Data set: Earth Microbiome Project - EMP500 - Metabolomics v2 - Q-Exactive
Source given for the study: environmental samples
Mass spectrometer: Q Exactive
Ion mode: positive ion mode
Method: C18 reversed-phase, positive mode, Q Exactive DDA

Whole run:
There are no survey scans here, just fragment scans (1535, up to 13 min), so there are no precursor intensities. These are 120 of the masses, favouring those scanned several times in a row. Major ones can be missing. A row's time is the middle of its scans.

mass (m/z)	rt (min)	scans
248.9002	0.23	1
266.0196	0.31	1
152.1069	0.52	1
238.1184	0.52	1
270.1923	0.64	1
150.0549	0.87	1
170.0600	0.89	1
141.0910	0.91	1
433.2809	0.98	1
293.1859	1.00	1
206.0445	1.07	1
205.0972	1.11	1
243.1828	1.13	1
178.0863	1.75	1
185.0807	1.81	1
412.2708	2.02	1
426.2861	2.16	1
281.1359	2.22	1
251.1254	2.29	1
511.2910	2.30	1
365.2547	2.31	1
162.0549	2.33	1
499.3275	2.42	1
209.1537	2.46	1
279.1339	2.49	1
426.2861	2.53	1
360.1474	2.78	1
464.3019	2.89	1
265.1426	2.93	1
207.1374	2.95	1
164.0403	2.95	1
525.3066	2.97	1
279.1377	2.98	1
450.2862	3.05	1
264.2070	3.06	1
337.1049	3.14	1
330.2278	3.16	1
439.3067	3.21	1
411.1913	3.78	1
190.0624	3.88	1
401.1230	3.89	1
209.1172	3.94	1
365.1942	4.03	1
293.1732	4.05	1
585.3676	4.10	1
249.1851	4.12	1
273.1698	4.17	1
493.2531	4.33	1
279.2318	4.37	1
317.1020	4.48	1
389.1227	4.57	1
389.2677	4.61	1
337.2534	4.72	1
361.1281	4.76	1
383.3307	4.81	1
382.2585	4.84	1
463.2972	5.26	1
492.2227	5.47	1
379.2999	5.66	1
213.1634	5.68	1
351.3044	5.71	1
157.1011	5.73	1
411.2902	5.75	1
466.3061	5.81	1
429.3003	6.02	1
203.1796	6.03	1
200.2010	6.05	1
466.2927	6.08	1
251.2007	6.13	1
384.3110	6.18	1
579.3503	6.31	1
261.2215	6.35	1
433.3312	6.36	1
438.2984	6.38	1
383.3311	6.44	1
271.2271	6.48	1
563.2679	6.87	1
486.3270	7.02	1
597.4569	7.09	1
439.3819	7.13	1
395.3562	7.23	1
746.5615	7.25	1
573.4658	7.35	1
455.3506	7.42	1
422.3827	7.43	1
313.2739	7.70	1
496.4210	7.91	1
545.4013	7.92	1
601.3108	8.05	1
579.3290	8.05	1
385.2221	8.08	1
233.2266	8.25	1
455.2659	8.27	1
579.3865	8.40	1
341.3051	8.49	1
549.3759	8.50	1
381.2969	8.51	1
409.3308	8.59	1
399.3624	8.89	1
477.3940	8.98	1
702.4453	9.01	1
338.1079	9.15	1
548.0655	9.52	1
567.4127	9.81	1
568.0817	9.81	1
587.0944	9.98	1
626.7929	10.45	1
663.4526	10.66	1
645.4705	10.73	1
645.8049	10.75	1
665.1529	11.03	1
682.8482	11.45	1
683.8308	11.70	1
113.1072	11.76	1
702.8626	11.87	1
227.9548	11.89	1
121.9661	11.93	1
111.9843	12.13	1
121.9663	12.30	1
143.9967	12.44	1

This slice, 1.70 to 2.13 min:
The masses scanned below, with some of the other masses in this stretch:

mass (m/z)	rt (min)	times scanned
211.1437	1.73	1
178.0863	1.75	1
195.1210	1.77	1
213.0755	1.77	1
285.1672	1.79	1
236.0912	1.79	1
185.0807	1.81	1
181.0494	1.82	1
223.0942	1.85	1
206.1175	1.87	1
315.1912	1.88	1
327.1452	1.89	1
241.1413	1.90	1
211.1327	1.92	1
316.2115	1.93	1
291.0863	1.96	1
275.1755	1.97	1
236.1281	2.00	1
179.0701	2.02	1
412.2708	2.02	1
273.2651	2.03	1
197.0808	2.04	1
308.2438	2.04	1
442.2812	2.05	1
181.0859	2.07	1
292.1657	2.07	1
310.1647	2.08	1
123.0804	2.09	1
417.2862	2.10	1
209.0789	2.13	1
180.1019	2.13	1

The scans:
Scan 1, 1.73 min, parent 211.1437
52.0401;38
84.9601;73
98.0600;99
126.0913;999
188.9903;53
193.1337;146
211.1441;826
[M+H]+ of C11H18N2O2; best candidate, uncertain: 1-[3-(2-oxopyrrolidin-1-yl)propyl]pyrrolidin-2-one, O=C1CCCN1CCCN1CCCC1=O.
Annotated peaks: 98.0600 = C5H8NO+ | 126.0913 = C7H12NO+ loss of C4H7NO | 193.1337 = C11H17N2O+ loss of H2O | 211.1441 = precursor
Possible structures for C11H18N2O2 [M+H]+ (probability): 0.61 1-[3-(2-oxopyrrolidin-1-yl)propyl]pyrrolidin-2-one, O=C1CCCN1CCCN1CCCC1=O | 0.39 not listed

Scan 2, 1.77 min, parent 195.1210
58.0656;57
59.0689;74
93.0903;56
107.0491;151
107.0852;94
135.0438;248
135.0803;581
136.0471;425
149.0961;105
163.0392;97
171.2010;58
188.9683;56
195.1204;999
Best ion formula, uncertain: C11H16NO2+. The selected precursor is its M+1 isotope peak.

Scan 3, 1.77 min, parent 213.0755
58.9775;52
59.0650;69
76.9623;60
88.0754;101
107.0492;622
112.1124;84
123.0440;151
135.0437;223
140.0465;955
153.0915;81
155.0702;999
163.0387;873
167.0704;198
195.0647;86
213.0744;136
Likely Danielone, COc1cc(C(=O)CO)cc(OC)c1O (C10H12O5, [M+H]+). Class: Organooxygen compounds.
Annotated peaks: 107.0492 = C7H7O+ | 123.0440 = C7H7O2+ loss of C3H6O3 | 135.0437 = C8H7O2+ methylenedioxybenzyl or methoxybenzoyl | 140.0465 = C7H8O3+• | 155.0702 = C8H11O3+ (piece *c1cc(OC)c(O)c(OC)c1) | 163.0387 = C9H7O3+ | 167.0704 = C9H11O3+ loss of CH2O2 | 195.0647 = C10H11O4+ loss of H2O | 213.0744 = precursor
Possible structures for C10H12O5 [M+H]+ (probability): 0.75 Danielone, COc1cc(C(=O)CO)cc(OC)c1O | 0.25 not listed

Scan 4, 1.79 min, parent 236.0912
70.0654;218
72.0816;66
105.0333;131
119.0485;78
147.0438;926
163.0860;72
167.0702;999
Formula candidates: C12H14NO4+, score 0.54. Top candidate: [M+H]+ of C12H13NO4. If C12H14NO4+: assigned product ions: 167.0702 C9H11O3+, 147.0438 C9H7O2+, 119.0485 C8H7O+, 105.0333 C7H5O+, 72.0816 C4H10N+, 70.0654 C4H8N+.

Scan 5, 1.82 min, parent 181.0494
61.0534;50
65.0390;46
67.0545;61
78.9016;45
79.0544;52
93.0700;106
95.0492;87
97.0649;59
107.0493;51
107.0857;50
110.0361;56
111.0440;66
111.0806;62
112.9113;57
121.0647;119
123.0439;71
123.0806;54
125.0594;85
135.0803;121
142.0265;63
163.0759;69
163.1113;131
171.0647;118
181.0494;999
The ion is C9H9O4+.
Annotated peaks: 65.0390 = C5H5+ | 67.0545 = C5H7+ | 79.0544 = C6H7+ | 93.0700 = C7H9+ loss of C2O4 | 95.0492 = C6H7O+ loss of C3H2O3 | 97.0649 = C6H9O+ loss of C3O3 | 107.0493 = C7H7O+ loss of C2H2O3 | 110.0361 = C6H6O2+• | 111.0440 = C6H7O2+ loss of C3H2O2 | 123.0439 = C7H7O2+ loss of C2H2O2 | 125.0594 = C7H9O2+ loss of C2O2 | 142.0265 = C6H6O4+• | 181.0494 = precursor
Possible structures for C9H8O4 [M+H]+ (probability): 0.08 COc1cc(O)c2c(c1)COC2=O | 0.08 6-Hydroxy-7-methoxyphthalide, COc1c(O)ccc2c1C(=O)OC2 | 0.05 7-Hydroxy-6-methoxyphthalide, COc1ccc2c(c1O)C(=O)OC2 | 0.79 not listed

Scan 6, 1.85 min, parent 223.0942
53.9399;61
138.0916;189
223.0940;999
Best ion formula, uncertain: C10H16NaO4+. A better scan would help confirm this.

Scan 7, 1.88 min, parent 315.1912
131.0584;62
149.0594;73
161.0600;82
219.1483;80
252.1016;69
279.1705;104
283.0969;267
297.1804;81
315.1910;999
Precursor loses H2O to 297.1804, 2 H2O to 279.1705.

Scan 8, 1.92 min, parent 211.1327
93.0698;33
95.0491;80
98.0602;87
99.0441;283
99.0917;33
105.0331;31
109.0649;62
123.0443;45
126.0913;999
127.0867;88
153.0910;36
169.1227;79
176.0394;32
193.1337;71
C12H19O3+; most likely C12H18O3 as [M+H]+. No structure assigned.

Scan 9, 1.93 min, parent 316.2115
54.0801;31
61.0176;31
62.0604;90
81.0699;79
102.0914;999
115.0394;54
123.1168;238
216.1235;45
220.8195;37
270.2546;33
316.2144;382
C16H30NO5+; most likely C16H29NO5 as [M+H]+. No structure assigned. Class: Fatty Acyls.
Annotated peaks: 62.0604 = C2H8NO+ | 81.0699 = C6H9+ | 102.0914 = C5H12NO+ | 115.0394 = C5H7O3+ | 123.1168 = C9H15+ | 216.1235 = C10H18NO4+ | 316.2144 = precursor
Possible structures for C16H29NO5 [M+H]+ (probability): 0.11 COC(=O)CCC(=O)OCCN1C(C)(C)CC(O)CC1(C)C | 0.03 CC1(C)CC(OC(=O)CCCC(=O)O)CC(C)(C)N1CCO (in silico) | 0.03 COC(=O)CCC(=O)OC1CC(C)(C)N(CCO)C(C)(C)C1 (in silico) | 0.83 not listed

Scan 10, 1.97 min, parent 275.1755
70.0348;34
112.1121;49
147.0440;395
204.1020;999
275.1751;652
C16H23N2O2+; most likely C16H22N2O2 as [M+H]+. No structure assigned.
Annotated peaks: 112.1121 = C7H14N+ | 147.0440 = C9H7O2+ | 204.1020 = C12H14NO2+ loss of C4H9N | 275.1751 = precursor
Possible structures for C16H22N2O2 [M+H]+ (probability): 0.24 O=C(NCCCN1CCCC1)c1ccc2c(c1)CCO2 | 0.76 not listed

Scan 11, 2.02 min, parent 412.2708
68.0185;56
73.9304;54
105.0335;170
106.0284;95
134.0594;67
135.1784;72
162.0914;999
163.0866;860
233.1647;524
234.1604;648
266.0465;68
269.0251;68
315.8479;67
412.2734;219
C23H34N5O2+; most likely C23H33N5O2 as [M+H]+. No structure assigned.
Annotated peaks: 105.0335 = C7H5O+ | 106.0284 = C6H4NO+ | 134.0594 = C8H8NO+ | 162.0914 = C10H12NO+ | 163.0866 = C9H11N2O+ | 233.1647 = C14H21N2O+ | 234.1604 = C13H20N3O+ | 412.2734 = precursor

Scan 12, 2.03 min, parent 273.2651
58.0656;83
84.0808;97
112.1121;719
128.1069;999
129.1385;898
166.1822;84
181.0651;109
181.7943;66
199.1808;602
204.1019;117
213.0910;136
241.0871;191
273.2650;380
Fragments with one fitting formula: 129.1385 C7H17N2+, 128.1069 C7H14NO+, 112.1121 C7H14N+, 84.0808 C5H10N+, 58.0656 C3H8N+. Formula candidates: C14H33N4O+, score 0.47. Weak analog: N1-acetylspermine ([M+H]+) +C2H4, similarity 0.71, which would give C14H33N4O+.

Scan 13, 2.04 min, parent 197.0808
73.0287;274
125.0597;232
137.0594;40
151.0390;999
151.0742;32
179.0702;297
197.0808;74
[M+H]+ of C10H12O4; best candidate, uncertain: beta-Hydroxypropiovanillone, COc1cc(C(=O)CCO)ccc1O. Class: Organooxygen compounds.
Annotated peaks: 73.0287 = C3H5O2+ | 125.0597 = C7H9O2+ loss of C3H4O2 | 137.0594 = C8H9O2+ loss of C2H4O2 | 151.0390 = C8H7O3+ loss of C2H6O | 179.0702 = C10H11O3+ loss of H2O | 197.0808 = precursor
Possible structures for C10H12O4 [M+H]+ (probability): 0.58 beta-Hydroxypropiovanillone, COc1cc(C(=O)CCO)ccc1O | 0.03 3-hydroxy-1-(3-hydroxy-4-methoxyphenyl)propan-1-one, COc1ccc(C(=O)CCO)cc1O | 0.39 not listed

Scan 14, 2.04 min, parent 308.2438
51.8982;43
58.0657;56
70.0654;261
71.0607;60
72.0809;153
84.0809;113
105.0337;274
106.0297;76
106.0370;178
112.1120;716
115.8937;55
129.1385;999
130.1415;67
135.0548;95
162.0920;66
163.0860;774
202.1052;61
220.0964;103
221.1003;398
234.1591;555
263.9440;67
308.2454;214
Fragments with one fitting formula: 129.1385 C7H17N2+, 84.0809 C5H10N+, 72.0809 C4H10N+, 71.0607 C3H7N2+, 70.0654 C4H8N+, 58.0657 C3H8N+. Often a marker: 70.0654 (proline immonium); isomers are possible.

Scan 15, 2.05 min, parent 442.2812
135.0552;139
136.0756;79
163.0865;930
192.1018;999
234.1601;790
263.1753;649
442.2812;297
C24H36N5O3+; most likely C24H35N5O3 as [M+H]+. No structure assigned.
Annotated peaks: 135.0552 = C7H7N2O+ | 136.0756 = C8H10NO+ | 163.0865 = C9H11N2O+ | 192.1018 = C11H14NO2+ | 234.1601 = C13H20N3O+ | 263.1753 = C15H23N2O2+ | 442.2812 = precursor
Possible structures for C24H35N5O3 [M+H]+ (probability): 0.16 O=C(Cc1ccc(O)cc1)NCCCNCCCCNCCCNC(=O)c1ccncc1 (in silico) | 0.84 not listed

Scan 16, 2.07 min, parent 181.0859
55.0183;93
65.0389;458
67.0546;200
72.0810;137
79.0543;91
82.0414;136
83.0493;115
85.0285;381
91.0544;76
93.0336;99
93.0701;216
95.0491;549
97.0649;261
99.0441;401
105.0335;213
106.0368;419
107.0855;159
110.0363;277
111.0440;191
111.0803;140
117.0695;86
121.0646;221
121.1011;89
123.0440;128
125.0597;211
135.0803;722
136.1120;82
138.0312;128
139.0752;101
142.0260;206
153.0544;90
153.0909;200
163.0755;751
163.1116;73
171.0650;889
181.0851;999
The ion is C10H13O3+.
Annotated peaks: 55.0183 = C3H3O+ | 65.0389 = C5H5+ | 67.0546 = C5H7+ | 79.0543 = C6H7+ | 83.0493 = C5H7O+ loss of C5H6O2 | 85.0285 = C4H5O2+ loss of C6H8O | 91.0544 = C7H7+ loss of C3H6O3 | 93.0336 = C6H5O+ loss of C4H8O2 | 93.0701 = C7H9+ loss of C3H4O3 | 95.0491 = C6H7O+ loss of C4H6O2 | 97.0649 = C6H9O+ loss of C4H4O2 | 99.0441 = C5H7O2+ loss of C5H6O | 105.0335 = C7H5O+ loss of C3H8O2 | 107.0855 = C8H11+ loss of C2H2O3 | 110.0363 = C6H6O2+• | 111.0440 = C6H7O2+ loss of C4H6O | 111.0803 = C7H11O+ loss of C3H2O2 | 117.0695 = C9H9+ loss of CH2O2 + H2O | 121.0646 = C8H9O+ loss of C2H4O2 | 123.0440 = C7H7O2+ loss of C3H6O | 125.0597 = C7H9O2+ loss of C3H4O | 135.0803 = C9H11O+ loss of CH2O2 | 138.0312 = C7H6O3+• | 139.0752 = C8H11O2+ loss of C2H2O | 153.0544 = C8H9O3+ loss of C2H4 | 153.0909 = C9H13O2+ loss of CO | 163.0755 = C10H11O2+ loss of H2O | 181.0851 = precursor

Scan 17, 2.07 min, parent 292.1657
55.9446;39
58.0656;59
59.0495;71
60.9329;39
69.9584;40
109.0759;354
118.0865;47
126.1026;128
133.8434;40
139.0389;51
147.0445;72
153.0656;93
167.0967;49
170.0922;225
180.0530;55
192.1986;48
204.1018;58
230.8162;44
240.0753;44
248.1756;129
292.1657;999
Precursor loses CO2 to 248.1756. Formula candidates: C15H22N3O3+, score 0.63. If C15H22N3O3+: assigned product ions: 248.1756 C14H22N3O+, 204.1018 C12H14NO2+, 170.0922 C7H12N3O2+, 153.0656 C7H9N2O2+, 147.0445 C9H7O2+, 139.0389 C7H7O3+, 126.1026 C6H12N3+, 118.0865 C5H12NO2+, 109.0759 C6H9N2+, 59.0495 C3H7O+, 58.0656 C3H8N+.

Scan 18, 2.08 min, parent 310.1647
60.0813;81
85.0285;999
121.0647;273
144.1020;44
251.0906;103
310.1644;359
The ion is C16H24NO5+. Class: Fatty Acyls.
Annotated peaks: 60.0813 = C3H10N+ | 85.0285 = C4H5O2+ | 121.0647 = C8H9O+ | 144.1020 = C7H14NO2+ | 251.0906 = C13H15O5+ loss of C3H9N | 310.1644 = precursor

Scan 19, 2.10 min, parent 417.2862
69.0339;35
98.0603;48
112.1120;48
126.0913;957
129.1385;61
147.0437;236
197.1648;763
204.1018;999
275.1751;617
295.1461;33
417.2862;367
Formula candidates: C23H37N4O3+, score 0.80. Top candidate: [M+H]+ of C23H36N4O3. If C23H37N4O3+: peaks explained: 275.1751 C16H23N2O2+, 204.1018 C12H14NO2+, 197.1648 C11H21N2O+, 147.0437 C9H7O2+, 129.1385 C7H17N2+, 126.0913 C7H12NO+, 112.1120 C7H14N+, 98.0603 C5H8NO+.

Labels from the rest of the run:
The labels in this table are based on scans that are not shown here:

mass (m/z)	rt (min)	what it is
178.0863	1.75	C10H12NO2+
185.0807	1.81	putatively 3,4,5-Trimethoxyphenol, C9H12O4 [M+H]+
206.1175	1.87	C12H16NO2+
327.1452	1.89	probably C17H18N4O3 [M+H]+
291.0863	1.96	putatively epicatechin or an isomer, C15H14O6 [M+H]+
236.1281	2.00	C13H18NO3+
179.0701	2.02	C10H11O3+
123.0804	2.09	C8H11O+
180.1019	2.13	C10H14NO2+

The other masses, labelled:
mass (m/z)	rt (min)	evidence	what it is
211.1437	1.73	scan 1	tentatively 1-[3-(2-oxopyrrolidin-1-yl)propyl]pyrrolidin-2-one, C11H18N2O2 [M+H]+
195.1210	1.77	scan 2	perhaps an isotope peak of C11H16NO2+
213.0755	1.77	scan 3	likely Danielone, C10H12O5 [M+H]+
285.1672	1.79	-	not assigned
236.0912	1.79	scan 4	not assigned
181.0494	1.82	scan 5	C9H9O4+
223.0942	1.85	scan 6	tentatively C10H16NaO4+
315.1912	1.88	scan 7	not assigned
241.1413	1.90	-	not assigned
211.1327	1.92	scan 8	probably C12H18O3 [M+H]+
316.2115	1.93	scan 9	probably C16H29NO5 [M+H]+
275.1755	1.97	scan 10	probably C16H22N2O2 [M+H]+
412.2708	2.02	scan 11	probably C23H33N5O2 [M+H]+
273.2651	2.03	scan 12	not assigned
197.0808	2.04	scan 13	tentatively beta-Hydroxypropiovanillone, C10H12O4 [M+H]+
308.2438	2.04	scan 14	not assigned
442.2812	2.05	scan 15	probably C24H35N5O3 [M+H]+
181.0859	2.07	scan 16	C10H13O3+
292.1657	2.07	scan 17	not assigned
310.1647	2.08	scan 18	C16H24NO5+
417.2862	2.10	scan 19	not assigned
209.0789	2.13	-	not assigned